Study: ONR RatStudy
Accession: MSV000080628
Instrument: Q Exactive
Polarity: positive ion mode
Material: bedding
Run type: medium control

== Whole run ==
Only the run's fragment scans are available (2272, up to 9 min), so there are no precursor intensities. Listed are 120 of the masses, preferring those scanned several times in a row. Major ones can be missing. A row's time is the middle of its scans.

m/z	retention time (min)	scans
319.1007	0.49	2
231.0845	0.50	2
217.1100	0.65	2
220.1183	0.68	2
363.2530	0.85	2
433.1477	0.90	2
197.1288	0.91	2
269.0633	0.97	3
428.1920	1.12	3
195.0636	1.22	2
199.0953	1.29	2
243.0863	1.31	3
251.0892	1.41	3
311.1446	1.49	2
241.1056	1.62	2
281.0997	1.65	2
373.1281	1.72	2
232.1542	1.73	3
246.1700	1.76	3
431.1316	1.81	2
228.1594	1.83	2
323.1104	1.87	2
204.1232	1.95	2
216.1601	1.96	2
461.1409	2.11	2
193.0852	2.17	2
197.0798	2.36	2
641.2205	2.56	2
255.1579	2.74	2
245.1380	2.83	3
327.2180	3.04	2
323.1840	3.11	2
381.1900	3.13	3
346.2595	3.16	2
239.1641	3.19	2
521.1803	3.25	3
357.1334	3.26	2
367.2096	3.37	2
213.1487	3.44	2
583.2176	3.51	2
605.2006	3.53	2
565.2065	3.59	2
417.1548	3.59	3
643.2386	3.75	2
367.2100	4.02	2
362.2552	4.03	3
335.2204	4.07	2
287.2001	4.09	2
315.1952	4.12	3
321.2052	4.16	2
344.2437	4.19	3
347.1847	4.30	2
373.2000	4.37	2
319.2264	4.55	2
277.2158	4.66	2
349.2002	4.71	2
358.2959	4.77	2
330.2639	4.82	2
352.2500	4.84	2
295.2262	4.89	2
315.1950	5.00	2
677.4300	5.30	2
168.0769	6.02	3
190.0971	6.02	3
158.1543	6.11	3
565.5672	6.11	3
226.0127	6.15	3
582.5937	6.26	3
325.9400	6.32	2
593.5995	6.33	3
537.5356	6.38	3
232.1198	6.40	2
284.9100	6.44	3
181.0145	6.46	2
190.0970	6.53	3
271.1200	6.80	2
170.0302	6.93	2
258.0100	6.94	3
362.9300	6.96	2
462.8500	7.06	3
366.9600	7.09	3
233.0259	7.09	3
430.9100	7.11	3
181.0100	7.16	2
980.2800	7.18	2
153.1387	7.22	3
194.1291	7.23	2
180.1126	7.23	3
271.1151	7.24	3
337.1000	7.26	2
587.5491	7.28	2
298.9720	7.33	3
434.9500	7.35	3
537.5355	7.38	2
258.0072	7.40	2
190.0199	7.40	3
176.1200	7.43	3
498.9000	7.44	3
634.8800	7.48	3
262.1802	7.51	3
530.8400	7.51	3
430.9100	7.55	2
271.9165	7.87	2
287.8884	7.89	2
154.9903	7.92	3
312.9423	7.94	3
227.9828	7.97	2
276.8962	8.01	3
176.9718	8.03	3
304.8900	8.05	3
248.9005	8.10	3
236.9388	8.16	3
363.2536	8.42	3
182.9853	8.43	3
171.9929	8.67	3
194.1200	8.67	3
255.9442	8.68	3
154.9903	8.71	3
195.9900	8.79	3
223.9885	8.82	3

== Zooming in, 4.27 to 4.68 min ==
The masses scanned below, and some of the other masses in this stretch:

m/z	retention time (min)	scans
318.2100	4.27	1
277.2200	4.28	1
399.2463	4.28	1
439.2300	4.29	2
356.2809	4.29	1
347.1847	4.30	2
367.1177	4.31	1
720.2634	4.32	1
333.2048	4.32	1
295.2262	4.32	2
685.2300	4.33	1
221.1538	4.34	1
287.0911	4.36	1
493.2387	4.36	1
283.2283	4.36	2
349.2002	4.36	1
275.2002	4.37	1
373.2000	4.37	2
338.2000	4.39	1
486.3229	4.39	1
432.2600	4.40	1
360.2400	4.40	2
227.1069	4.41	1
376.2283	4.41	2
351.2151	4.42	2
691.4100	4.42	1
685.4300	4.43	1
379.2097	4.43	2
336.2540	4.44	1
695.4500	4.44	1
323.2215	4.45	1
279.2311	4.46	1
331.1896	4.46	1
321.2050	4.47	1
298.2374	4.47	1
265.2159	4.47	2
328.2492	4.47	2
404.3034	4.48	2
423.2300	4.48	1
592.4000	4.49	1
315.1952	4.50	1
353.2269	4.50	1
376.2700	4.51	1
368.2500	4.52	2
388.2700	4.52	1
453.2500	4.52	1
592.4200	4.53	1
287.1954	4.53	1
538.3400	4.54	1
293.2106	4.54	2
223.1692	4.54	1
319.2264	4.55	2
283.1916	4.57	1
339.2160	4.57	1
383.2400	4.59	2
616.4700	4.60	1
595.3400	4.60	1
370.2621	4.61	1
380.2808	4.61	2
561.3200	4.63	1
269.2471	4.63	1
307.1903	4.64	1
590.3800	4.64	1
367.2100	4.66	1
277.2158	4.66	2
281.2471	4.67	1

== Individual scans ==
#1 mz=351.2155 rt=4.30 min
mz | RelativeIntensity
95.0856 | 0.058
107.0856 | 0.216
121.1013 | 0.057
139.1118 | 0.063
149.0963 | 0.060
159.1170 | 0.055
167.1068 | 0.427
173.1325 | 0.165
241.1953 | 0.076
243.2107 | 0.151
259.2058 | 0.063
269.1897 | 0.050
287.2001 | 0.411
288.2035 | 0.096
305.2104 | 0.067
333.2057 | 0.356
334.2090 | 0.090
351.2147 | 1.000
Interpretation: Ion formula C20H31O5+; adduct and structure open.
Peaks:
- 351.2147 = precursor
- 333.2057 = C20H29O4+ (loss of H2O)
- 305.2104 = C19H29O3+ (loss of CH2O2)
- 287.2001 = C19H27O2+ (loss of CH2O2 + H2O)
- 269.1897 = C19H25O+
- 259.2058 = C18H27O+ (loss of C2H4O4)
- 243.2107 = C18H27+
- 241.1953 = C18H25+
- 173.1325 = C13H17+
- 167.1068 = C10H15O2+
- 159.1170 = C12H15+
- 149.0963 = C10H13O+
- 139.1118 = C9H15O+
- 121.1013 = C9H13+
- 107.0856 = C8H11+
- 95.0856 = C7H11+

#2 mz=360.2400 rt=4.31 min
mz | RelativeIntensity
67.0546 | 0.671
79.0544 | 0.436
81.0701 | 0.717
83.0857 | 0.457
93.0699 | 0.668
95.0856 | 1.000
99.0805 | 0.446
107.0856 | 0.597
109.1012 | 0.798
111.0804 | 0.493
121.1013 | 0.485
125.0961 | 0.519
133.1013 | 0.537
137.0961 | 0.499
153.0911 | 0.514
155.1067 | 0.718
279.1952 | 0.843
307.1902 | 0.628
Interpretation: Best ion formula, uncertain: C18H34NO6+.
Peaks:
- 307.1902 = C18H27O4+ (loss of 2 H2O + NH3)
- 279.1952 = C17H27O3+
- 155.1067 = C9H15O2+
- 153.0911 = C9H13O2+
- 137.0961 = C9H13O+
- 133.1013 = C10H13+
- 125.0961 = C8H13O+
- 121.1013 = C9H13+
- 111.0804 = C7H11O+
- 109.1012 = C8H13+
- 107.0856 = C8H11+
- 99.0805 = C6H11O+
- 95.0856 = C7H11+
- 93.0699 = C7H9+
- 83.0857 = C6H11+
- 81.0701 = C6H9+
- 79.0544 = C6H7+
- 67.0546 = C5H7+

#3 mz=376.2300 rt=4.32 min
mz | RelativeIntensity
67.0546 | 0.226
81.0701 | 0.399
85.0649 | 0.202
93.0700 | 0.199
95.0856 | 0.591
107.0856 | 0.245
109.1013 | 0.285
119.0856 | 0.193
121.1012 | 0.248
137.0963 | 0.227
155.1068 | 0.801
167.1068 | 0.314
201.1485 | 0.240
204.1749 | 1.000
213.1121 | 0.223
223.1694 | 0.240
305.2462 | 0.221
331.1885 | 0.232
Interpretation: Low-mass fragments fit 121.1012 C9H13+, 119.0856 C9H11+, 109.1013 C8H13+, 107.0856 C8H11+, 95.0856 C7H11+, 93.0700 C7H9+, 81.0701 C6H9+, 67.0546 C5H7+.

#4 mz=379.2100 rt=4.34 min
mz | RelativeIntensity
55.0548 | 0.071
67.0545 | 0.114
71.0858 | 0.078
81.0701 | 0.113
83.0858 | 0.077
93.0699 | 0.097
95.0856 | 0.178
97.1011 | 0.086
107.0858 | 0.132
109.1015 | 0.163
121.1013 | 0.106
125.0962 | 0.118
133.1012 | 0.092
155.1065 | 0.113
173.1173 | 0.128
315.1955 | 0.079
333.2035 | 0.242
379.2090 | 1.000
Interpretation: Best ion formula, uncertain: C21H31O6+.
Peaks:
- 379.2090 = precursor
- 315.1955 = C20H27O3+ (loss of CH2O2 + H2O)
- 173.1173 = C9H17O3+
- 155.1065 = C9H15O2+
- 133.1012 = C10H13+
- 125.0962 = C8H13O+
- 121.1013 = C9H13+
- 109.1015 = C8H13+
- 107.0858 = C8H11+
- 97.1011 = C7H13+
- 95.0856 = C7H11+
- 93.0699 = C7H9+
- 83.0858 = C6H11+
- 81.0701 = C6H9+
- 71.0858 = C5H11+
- 67.0545 = C5H7+
- 55.0548 = C4H7+

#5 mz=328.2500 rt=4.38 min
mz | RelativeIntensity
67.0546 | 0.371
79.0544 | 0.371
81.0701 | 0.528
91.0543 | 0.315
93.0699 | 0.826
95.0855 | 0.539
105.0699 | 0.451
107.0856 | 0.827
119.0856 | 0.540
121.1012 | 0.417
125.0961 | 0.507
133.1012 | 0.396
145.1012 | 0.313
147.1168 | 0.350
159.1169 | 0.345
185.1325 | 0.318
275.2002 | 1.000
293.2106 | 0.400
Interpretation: Ion C18H34NO4+, likely [M+NH4]+ of C18H30O4; structure open.
Peaks:
- 293.2106 = C18H29O3+ (loss of H2O + NH3)
- 275.2002 = C18H27O2+ (loss of 2 H2O + NH3)
- 159.1169 = C12H15+
- 147.1168 = C11H15+
- 145.1012 = C11H13+
- 133.1012 = C10H13+
- 125.0961 = C8H13O+
- 121.1012 = C9H13+
- 119.0856 = C9H11+
- 107.0856 = C8H11+
- 105.0699 = C8H9+
- 95.0855 = C7H11+
- 93.0699 = C7H9+
- 91.0543 = C7H7+
- 81.0701 = C6H9+
- 79.0544 = C6H7+
- 67.0546 = C5H7+

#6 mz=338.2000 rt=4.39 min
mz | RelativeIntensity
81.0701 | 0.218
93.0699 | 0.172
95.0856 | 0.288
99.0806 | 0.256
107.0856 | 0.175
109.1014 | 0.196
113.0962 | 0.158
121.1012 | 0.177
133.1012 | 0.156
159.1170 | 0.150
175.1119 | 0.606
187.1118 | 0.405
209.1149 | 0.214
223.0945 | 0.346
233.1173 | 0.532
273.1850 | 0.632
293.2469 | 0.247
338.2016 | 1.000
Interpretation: Low-mass fragments fit 159.1170 C12H15+, 133.1012 C10H13+, 121.1012 C9H13+, 109.1014 C8H13+, 107.0856 C8H11+, 95.0856 C7H11+, 93.0699 C7H9+, 81.0701 C6H9+.

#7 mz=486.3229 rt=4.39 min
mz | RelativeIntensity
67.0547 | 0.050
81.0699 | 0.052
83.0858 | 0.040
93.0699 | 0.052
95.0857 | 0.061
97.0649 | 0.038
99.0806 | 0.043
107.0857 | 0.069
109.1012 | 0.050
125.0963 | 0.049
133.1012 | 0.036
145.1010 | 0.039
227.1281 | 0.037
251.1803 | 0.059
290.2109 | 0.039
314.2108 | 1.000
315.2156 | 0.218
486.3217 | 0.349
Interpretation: Low-mass fragments fit 109.1012 C8H13+, 107.0857 C8H11+, 95.0857 C7H11+, 93.0699 C7H9+, 81.0699 C6H9+. Tentative formulas, best first: C29H44NO5+, score 0.39.

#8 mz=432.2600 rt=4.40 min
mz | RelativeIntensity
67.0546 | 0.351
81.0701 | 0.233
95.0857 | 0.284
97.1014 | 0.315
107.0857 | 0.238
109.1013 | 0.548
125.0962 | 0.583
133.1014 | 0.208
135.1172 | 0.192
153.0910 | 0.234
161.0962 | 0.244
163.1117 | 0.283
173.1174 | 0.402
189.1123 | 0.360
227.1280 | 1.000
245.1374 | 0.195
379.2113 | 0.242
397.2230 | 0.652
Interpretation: Losses from the precursor: H2O + NH3 to 397.2230. Low-mass fragments fit 135.1172 C10H15+, 133.1014 C10H13+, 109.1013 C8H13+, 107.0857 C8H11+, 97.1014 C7H13+, 95.0857 C7H11+, 81.0701 C6H9+, 67.0546 C5H7+. Tentative formulas, best first: C21H38NO8+, score 0.36.

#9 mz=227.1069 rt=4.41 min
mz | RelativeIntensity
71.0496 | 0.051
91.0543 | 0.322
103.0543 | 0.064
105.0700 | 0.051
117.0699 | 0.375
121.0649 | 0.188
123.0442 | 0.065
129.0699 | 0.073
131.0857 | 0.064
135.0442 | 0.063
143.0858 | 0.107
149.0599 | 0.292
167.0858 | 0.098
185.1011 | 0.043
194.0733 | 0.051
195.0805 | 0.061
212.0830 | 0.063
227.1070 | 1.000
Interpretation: Ion formula C15H15O2+; adduct and structure open.
Peaks:
- 227.1070 = precursor
- 212.0830 = C14H12O2+•
- 195.0805 = C14H11O+ (loss of CH4O)
- 194.0733 = C14H10O+•
- 167.0858 = C13H11+ (loss of C2H4O2)
- 149.0599 = C9H9O2+ (loss of C6H6)
- 143.0858 = C11H11+ (loss of C4H4O2)
- 135.0442 = C8H7O2+ (loss of C7H8)
- 131.0857 = C10H11+ (loss of C5H4O2)
- 129.0699 = C10H9+ (loss of C5H6O2)
- 123.0442 = C7H7O2+
- 121.0649 = C8H9O+
- 117.0699 = C9H9+
- 105.0700 = C8H9+
- 103.0543 = C8H7+
- 91.0543 = C7H7+
- 71.0496 = C4H7O+

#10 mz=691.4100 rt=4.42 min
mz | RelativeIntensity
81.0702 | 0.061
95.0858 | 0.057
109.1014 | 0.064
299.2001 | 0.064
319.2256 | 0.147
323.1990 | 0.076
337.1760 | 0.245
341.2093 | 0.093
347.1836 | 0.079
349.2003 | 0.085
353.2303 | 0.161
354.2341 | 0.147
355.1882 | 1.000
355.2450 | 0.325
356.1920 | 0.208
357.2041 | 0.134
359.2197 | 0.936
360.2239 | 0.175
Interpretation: Low-mass fragments fit 109.1014 C8H13+, 95.0858 C7H11+, 81.0702 C6H9+.

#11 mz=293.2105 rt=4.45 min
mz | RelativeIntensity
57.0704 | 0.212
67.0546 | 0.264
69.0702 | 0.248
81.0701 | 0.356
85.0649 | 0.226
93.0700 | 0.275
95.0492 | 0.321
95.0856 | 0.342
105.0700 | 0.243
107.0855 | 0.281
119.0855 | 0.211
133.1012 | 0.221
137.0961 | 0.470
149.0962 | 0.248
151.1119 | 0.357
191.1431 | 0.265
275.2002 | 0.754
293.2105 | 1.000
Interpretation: Ion formula C18H29O3+; adduct and structure open.
Peaks:
- 293.2105 = precursor
- 275.2002 = C18H27O2+ (loss of H2O)
- 191.1431 = C13H19O+
- 151.1119 = C10H15O+
- 149.0962 = C10H13O+
- 137.0961 = C9H13O+
- 133.1012 = C10H13+
- 119.0855 = C9H11+
- 107.0855 = C8H11+
- 105.0700 = C8H9+
- 95.0856 = C7H11+
- 95.0492 = C6H7O+
- 93.0700 = C7H9+
- 85.0649 = C5H9O+
- 81.0701 = C6H9+
- 69.0702 = C5H9+
- 67.0546 = C5H7+
- 57.0704 = C4H9+

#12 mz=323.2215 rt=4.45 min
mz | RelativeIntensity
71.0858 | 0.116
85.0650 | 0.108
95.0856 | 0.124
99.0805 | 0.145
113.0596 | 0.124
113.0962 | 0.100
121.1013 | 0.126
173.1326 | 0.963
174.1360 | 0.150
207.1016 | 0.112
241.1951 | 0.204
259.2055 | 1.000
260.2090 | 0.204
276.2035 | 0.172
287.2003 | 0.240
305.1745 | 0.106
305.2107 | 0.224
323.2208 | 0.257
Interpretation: Ion C19H31O4+, likely [M+H]+ of C19H30O4; structure open.
Peaks:
- 323.2208 = precursor
- 305.2107 = C19H29O3+ (loss of H2O)
- 287.2003 = C19H27O2+ (loss of 2 H2O)
- 259.2055 = C18H27O+ (loss of CH2O2 + H2O)
- 241.1951 = C18H25+
- 207.1016 = C12H15O3+
- 173.1326 = C13H17+
- 121.1013 = C9H13+
- 113.0962 = C7H13O+
- 113.0596 = C6H9O2+
- 99.0805 = C6H11O+
- 95.0856 = C7H11+
- 85.0650 = C5H9O+
- 71.0858 = C5H11+

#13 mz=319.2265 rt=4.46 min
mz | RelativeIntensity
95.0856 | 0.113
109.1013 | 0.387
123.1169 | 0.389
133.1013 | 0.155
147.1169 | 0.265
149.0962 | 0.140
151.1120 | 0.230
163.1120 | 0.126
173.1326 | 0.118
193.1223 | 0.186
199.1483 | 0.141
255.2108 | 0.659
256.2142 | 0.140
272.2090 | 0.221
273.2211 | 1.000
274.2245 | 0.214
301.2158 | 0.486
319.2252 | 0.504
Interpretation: Level 3: related to the [M+H-H2O]+ ion of 7-hydroxy-1,4a-dimethyl-9-oxo-7-propan-2-yl-2,3,4,4b,5,6,10,10a-octahydrophenanthrene-1-carboxylic acid, CC(C)C1(O)C=C2C(=O)CC3C(C)(C(=O)O)CCCC3(C)C2CC1, with +H2 (+2.0157 Da). (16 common, 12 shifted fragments) That gives C20H31O3+. Treat the relationship as a lead only.
Peaks:
- 319.2252 = precursor
- 301.2158 = C20H29O2+ (loss of H2O)
- 273.2211 = C19H29O+ (loss of CH2O2)
- 255.2108 = C19H27+ (loss of CH2O2 + H2O)
- 199.1483 = C15H19+
- 173.1326 = C13H17+
- 163.1120 = C11H15O+
- 151.1120 = C10H15O+
- 149.0962 = C10H13O+
- 147.1169 = C11H15+
- 133.1013 = C10H13+
- 123.1169 = C9H15+
- 109.1013 = C8H13+
- 95.0856 = C7H11+

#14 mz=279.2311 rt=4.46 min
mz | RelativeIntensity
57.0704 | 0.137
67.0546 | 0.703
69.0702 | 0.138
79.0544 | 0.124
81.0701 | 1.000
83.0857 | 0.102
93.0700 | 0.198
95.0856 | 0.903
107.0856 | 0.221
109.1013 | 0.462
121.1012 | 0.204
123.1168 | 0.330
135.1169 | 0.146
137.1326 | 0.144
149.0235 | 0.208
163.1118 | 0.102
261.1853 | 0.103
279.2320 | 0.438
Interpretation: Ion formula C18H31O2+; adduct and structure open.
Peaks:
- 279.2320 = precursor
- 163.1118 = C11H15O+
- 137.1326 = C10H17+
- 135.1169 = C10H15+
- 123.1168 = C9H15+
- 121.1012 = C9H13+
- 109.1013 = C8H13+
- 107.0856 = C8H11+
- 95.0856 = C7H11+
- 93.0700 = C7H9+
- 83.0857 = C6H11+
- 81.0701 = C6H9+
- 79.0544 = C6H7+
- 69.0702 = C5H9+
- 67.0546 = C5H7+
- 57.0704 = C4H9+

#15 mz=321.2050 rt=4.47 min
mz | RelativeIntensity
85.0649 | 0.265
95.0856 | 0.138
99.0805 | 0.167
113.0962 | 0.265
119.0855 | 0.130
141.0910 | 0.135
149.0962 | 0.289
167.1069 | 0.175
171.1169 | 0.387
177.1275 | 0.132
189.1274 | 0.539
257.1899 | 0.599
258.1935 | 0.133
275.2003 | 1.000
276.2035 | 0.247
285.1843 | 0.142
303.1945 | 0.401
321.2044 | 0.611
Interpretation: Ion formula C19H29O4+; adduct and structure open.
Peaks:
- 321.2044 = precursor
- 303.1945 = C19H27O3+ (loss of H2O)
- 285.1843 = C19H25O2+ (loss of 2 H2O)
- 275.2003 = C18H27O2+ (loss of CH2O2)
- 257.1899 = C18H25O+ (loss of CH2O2 + H2O)
- 189.1274 = C13H17O+
- 177.1275 = C12H17O+
- 171.1169 = C13H15+
- 167.1069 = C10H15O2+
- 149.0962 = C10H13O+
- 141.0910 = C8H13O2+
- 119.0855 = C9H11+
- 113.0962 = C7H13O+
- 99.0805 = C6H11O+
- 95.0856 = C7H11+
- 85.0649 = C5H9O+

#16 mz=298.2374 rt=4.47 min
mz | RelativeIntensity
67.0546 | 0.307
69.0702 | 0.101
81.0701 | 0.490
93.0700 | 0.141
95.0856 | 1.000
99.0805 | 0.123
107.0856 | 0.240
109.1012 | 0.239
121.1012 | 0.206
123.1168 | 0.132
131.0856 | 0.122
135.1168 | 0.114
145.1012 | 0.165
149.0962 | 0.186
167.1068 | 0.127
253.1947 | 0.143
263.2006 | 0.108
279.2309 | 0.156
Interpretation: Losses from the precursor: H2O + NH3 to 263.2006. Tentative formulas, best first: C17H32NO3+, score 0.84. Under C17H32NO3+: peaks explained: 263.2006 C17H27O2+, 167.1068 C10H15O2+, 149.0962 C10H13O+, 145.1012 C11H13+, 135.1168 C10H15+, 131.0856 C10H11+, 123.1168 C9H15+, 121.1012 C9H13+, 109.1012 C8H13+, 107.0856 C8H11+, 99.0805 C6H11O+, 95.0856 C7H11+, 93.0700 C7H9+, 81.0701 C6H9+, 69.0702 C5H9+, 67.0546 C5H7+.

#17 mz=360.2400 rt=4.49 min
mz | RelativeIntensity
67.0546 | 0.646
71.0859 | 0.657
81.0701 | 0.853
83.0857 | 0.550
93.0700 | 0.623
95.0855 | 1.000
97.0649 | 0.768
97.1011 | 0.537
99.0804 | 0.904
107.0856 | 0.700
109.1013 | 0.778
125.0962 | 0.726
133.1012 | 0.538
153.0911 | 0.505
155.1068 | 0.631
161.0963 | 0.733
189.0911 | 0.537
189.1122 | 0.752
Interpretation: Ion C18H34NO6+, likely [M+NH4]+ of C18H30O6; structure open.
Peaks:
- 189.1122 = C9H17O4+
- 189.0911 = C12H13O2+
- 161.0963 = C11H13O+
- 155.1068 = C9H15O2+
- 153.0911 = C9H13O2+
- 133.1012 = C10H13+
- 125.0962 = C8H13O+
- 109.1013 = C8H13+
- 107.0856 = C8H11+
- 99.0804 = C6H11O+
- 97.1011 = C7H13+
- 97.0649 = C6H9O+
- 95.0855 = C7H11+
- 93.0700 = C7H9+
- 83.0857 = C6H11+
- 81.0701 = C6H9+
- 71.0859 = C5H11+
- 67.0546 = C5H7+

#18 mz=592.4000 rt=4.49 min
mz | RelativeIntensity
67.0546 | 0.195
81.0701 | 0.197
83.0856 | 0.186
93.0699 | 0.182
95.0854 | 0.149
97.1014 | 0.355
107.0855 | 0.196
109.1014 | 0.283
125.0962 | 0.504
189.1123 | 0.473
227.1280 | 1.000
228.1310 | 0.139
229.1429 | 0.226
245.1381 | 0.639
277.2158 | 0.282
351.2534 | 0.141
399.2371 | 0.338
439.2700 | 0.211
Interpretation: Low-mass fragments fit 109.1014 C8H13+, 107.0855 C8H11+, 97.1014 C7H13+, 95.0854 C7H11+, 93.0699 C7H9+, 83.0856 C6H11+, 81.0701 C6H9+, 67.0546 C5H7+. Tentative formulas, best first: C37H54NO5+, score 0.44.

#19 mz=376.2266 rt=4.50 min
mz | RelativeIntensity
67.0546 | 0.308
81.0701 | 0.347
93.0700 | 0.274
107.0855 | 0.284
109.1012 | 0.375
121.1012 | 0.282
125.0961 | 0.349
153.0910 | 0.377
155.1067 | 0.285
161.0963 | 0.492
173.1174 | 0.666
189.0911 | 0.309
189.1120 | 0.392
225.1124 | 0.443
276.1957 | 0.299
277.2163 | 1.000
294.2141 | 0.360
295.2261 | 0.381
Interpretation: Low-mass fragments fit 121.1012 C9H13+, 109.1012 C8H13+, 107.0855 C8H11+, 93.0700 C7H9+, 81.0701 C6H9+, 67.0546 C5H7+. Tentative formulas, best first: C17H34N3O4S+, score 0.17.

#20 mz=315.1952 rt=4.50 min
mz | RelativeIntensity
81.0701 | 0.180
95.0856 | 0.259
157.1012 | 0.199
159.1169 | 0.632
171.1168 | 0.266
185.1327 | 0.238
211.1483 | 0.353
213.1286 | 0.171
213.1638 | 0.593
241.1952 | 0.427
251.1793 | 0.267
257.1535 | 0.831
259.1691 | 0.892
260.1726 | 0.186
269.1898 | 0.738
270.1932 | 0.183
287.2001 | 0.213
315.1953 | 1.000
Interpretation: Ion formula C20H27O3+; adduct and structure open.
Peaks:
- 315.1953 = precursor
- 287.2001 = C19H27O2+ (loss of CO)
- 269.1898 = C19H25O+ (loss of CH2O2)
- 259.1691 = C17H23O2+ (loss of C3H4O)
- 257.1535 = C17H21O2+ (loss of C3H6O)
- 251.1793 = C19H23+ (loss of CH2O2 + H2O)
- 241.1952 = C18H25+ (loss of C2H2O3)
- 213.1638 = C16H21+
- 213.1286 = C15H17O+
- 211.1483 = C16H19+
- 185.1327 = C14H17+
- 171.1168 = C13H15+
- 159.1169 = C12H15+
- 157.1012 = C12H13+
- 95.0856 = C7H11+
- 81.0701 = C6H9+

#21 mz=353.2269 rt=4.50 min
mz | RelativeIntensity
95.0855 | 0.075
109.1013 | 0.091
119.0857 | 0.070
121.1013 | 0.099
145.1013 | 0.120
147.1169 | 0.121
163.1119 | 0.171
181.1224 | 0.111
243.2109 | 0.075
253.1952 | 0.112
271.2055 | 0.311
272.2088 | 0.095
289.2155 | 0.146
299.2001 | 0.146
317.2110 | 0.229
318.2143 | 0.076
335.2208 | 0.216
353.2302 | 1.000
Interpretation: Low-mass fragments fit 147.1169 C11H15+, 145.1013 C11H13+, 121.1013 C9H13+, 119.0857 C9H11+, 109.1013 C8H13+, 95.0855 C7H11+.

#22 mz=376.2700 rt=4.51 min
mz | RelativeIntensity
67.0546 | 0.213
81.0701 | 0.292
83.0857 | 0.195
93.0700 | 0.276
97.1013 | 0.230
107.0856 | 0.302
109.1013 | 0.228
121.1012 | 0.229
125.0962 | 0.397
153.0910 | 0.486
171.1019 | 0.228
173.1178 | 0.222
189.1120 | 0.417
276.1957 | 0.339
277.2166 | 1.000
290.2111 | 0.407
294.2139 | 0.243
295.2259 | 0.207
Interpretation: Tentative formulas, best first: C19H38NO6+, score 0.56. Under C19H38NO6+: fragments: 295.2259 C18H31O3+, 290.2111 C18H28NO2+, 277.2166 C18H29O2+, 276.1957 C17H26NO2+, 189.1120 C9H17O4+, 173.1178 C9H17O3+, 171.1019 C9H15O3+, 153.0910 C9H13O2+, 125.0962 C8H13O+, 121.1012 C9H13+, 109.1013 C8H13+, 107.0856 C8H11+, 97.1013 C7H13+, 93.0700 C7H9+, 83.0857 C6H11+, 81.0701 C6H9+, 67.0546 C5H7+.

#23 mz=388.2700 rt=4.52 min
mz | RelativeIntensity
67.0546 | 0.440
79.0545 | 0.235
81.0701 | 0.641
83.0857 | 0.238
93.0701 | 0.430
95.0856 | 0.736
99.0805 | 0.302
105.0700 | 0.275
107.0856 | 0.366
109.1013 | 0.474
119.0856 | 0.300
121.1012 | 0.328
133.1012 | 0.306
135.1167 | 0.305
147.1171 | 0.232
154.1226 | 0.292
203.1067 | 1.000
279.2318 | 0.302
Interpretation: Best ion formula, uncertain: C20H38NO6+.
Peaks:
- 279.2318 = C18H31O2+
- 203.1067 = C13H15O2+
- 154.1226 = C9H16NO+
- 147.1171 = C11H15+
- 135.1167 = C10H15+
- 133.1012 = C10H13+
- 121.1012 = C9H13+
- 119.0856 = C9H11+
- 109.1013 = C8H13+
- 107.0856 = C8H11+
- 105.0700 = C8H9+
- 99.0805 = C6H11O+
- 95.0856 = C7H11+
- 93.0701 = C7H9+
- 83.0857 = C6H11+
- 81.0701 = C6H9+
- 79.0545 = C6H7+
- 67.0546 = C5H7+
Chance of each structure for C20H34O6 [M+NH4]+:
- TXB2, CCCCCC(O)C=CC1OC(O)CC(O)C1CC=CCCCC(=O)O 0.26
- none of these 0.74

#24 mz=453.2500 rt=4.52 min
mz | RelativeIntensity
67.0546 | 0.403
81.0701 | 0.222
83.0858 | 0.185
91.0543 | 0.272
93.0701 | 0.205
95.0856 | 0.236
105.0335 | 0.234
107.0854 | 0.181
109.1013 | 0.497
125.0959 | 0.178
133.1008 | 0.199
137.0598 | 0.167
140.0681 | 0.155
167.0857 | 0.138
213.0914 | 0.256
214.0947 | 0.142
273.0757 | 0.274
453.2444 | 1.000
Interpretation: Low-mass fragments fit 133.1008 C10H13+, 109.1013 C8H13+, 107.0854 C8H11+, 95.0856 C7H11+, 93.0701 C7H9+, 91.0543 C7H7+, 83.0858 C6H11+, 81.0701 C6H9+, 67.0546 C5H7+. Commonly read as 91.0543 (benzyl or tropylium), though other structures fit. Tentative formulas, best first: C25H33N4O4+, score 0.18.

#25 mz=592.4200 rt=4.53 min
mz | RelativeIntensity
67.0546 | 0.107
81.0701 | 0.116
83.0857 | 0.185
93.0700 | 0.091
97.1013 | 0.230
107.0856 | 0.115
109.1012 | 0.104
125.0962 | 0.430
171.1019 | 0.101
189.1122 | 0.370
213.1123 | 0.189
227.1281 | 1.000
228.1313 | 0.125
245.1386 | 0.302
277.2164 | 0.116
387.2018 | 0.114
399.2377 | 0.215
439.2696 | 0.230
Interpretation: Tentative formulas, best first: C34H58NO7+, score 0.60. Under C34H58NO7+: assigned ions: 439.2696 C24H39O7+, 399.2377 C21H35O7+, 277.2164 C18H29O2+, 245.1386 C12H21O5+, 227.1281 C12H19O4+, 213.1123 C11H17O4+, 189.1122 C9H17O4+, 171.1019 C9H15O3+, 125.0962 C8H13O+, 109.1012 C8H13+, 107.0856 C8H11+, 97.1013 C7H13+, 93.0700 C7H9+, 83.0857 C6H11+, 81.0701 C6H9+, 67.0546 C5H7+.

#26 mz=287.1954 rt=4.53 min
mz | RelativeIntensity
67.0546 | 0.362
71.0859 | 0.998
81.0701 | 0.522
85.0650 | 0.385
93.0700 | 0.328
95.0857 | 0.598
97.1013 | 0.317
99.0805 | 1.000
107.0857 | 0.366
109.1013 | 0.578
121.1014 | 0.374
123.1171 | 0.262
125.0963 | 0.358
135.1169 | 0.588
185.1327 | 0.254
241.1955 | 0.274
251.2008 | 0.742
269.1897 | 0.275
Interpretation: Low-mass fragments fit 135.1169 C10H15+, 123.1171 C9H15+, 121.1014 C9H13+, 109.1013 C8H13+, 107.0857 C8H11+, 97.1013 C7H13+, 95.0857 C7H11+, 93.0700 C7H9+, 81.0701 C6H9+, 71.0859 C5H11+, 67.0546 C5H7+.

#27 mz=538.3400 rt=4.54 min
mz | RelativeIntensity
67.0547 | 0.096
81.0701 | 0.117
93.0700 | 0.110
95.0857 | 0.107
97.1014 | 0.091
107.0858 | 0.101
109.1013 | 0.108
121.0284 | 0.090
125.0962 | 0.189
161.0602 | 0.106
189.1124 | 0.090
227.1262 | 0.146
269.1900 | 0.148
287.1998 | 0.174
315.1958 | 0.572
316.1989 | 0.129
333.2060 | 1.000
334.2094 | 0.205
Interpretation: Low-mass fragments fit 109.1013 C8H13+, 107.0858 C8H11+, 97.1014 C7H13+, 95.0857 C7H11+, 93.0700 C7H9+, 81.0701 C6H9+, 67.0547 C5H7+.

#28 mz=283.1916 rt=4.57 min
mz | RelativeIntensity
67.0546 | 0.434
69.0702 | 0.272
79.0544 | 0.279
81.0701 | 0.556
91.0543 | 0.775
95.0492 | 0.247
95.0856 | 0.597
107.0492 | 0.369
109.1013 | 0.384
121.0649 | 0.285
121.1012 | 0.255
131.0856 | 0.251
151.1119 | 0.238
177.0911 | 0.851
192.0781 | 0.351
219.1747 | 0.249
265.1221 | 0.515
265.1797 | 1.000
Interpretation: Ion C16H27O4+, likely [M+H]+ of C16H26O4; structure open.
Peaks:
- 265.1797 = C16H25O3+ (loss of H2O)
- 219.1747 = C15H23O+ (loss of CH2O2 + H2O)
- 151.1119 = C10H15O+
- 131.0856 = C10H11+
- 121.1012 = C9H13+
- 121.0649 = C8H9O+
- 109.1013 = C8H13+
- 107.0492 = C7H7O+
- 95.0856 = C7H11+
- 95.0492 = C6H7O+
- 91.0543 = C7H7+
- 81.0701 = C6H9+
- 79.0544 = C6H7+
- 69.0702 = C5H9+
- 67.0546 = C5H7+

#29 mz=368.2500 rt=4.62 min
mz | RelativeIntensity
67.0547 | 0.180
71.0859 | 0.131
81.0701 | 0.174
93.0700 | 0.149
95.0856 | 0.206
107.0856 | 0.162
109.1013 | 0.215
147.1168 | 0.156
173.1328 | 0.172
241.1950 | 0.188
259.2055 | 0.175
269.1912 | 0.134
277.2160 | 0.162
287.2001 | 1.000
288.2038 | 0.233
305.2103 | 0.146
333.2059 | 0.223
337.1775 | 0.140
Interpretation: Low-mass fragments fit 147.1168 C11H15+, 109.1013 C8H13+, 107.0856 C8H11+, 95.0856 C7H11+, 93.0700 C7H9+, 81.0701 C6H9+, 71.0859 C5H11+, 67.0547 C5H7+.

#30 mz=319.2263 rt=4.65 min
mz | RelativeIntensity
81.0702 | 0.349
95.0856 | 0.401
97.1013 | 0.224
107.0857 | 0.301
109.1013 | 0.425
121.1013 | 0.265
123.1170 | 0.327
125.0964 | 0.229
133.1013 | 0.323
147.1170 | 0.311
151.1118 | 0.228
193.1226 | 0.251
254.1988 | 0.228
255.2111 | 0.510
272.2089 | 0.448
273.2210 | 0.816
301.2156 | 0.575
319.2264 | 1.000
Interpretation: Ion formula C20H31O3+; adduct and structure open.
Peaks:
- 319.2264 = precursor
- 301.2156 = C20H29O2+ (loss of H2O)
- 273.2210 = C19H29O+ (loss of CH2O2)
- 255.2111 = C19H27+ (loss of CH2O2 + H2O)
- 193.1226 = C12H17O2+
- 151.1118 = C10H15O+
- 147.1170 = C11H15+
- 133.1013 = C10H13+
- 125.0964 = C8H13O+
- 123.1170 = C9H15+
- 121.1013 = C9H13+
- 109.1013 = C8H13+
- 107.0857 = C8H11+
- 97.1013 = C7H13+
- 95.0856 = C7H11+
- 81.0702 = C6H9+

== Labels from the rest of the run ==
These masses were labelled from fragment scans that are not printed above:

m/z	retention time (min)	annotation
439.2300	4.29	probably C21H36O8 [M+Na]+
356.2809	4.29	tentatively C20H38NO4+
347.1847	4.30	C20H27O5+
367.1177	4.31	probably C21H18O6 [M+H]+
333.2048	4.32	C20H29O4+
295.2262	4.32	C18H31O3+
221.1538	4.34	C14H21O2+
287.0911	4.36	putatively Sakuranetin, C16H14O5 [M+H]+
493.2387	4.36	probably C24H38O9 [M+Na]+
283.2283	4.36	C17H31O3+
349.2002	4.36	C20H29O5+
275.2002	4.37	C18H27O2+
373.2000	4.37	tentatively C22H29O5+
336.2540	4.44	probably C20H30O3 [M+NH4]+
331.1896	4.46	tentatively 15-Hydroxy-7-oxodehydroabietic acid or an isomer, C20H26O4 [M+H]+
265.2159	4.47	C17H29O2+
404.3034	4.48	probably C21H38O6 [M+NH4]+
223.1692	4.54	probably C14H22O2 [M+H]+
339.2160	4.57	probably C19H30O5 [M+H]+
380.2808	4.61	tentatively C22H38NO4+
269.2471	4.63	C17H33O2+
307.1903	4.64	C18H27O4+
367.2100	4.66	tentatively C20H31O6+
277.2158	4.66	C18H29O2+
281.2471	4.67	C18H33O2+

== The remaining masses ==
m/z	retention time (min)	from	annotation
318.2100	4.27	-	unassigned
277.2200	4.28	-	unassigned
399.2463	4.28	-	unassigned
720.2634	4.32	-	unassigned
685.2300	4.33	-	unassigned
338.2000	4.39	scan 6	unassigned
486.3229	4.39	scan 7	unassigned
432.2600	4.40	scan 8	unassigned
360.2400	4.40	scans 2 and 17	probably C18H30O6 [M+NH4]+
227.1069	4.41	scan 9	C15H15O2+
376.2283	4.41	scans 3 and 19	unassigned
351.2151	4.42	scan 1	C20H31O5+
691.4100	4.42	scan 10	unassigned
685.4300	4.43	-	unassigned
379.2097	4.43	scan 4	tentatively C21H31O6+
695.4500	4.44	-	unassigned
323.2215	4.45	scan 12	probably C19H30O4 [M+H]+
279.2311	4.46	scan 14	C18H31O2+
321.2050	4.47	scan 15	C19H29O4+
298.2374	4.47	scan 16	unassigned
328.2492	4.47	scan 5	probably C18H30O4 [M+NH4]+
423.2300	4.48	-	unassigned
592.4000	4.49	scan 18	unassigned
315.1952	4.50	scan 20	C20H27O3+
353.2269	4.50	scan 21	unassigned
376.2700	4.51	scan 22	unassigned
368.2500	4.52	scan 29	unassigned
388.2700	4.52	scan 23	tentatively C20H38NO6+
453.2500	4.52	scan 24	unassigned
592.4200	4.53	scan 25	unassigned
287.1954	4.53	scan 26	unassigned
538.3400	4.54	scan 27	unassigned
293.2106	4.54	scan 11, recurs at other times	C18H29O3+ (perhaps background, or a peak's tail)
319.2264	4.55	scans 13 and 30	C20H31O3+
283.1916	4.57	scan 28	probably C16H26O4 [M+H]+
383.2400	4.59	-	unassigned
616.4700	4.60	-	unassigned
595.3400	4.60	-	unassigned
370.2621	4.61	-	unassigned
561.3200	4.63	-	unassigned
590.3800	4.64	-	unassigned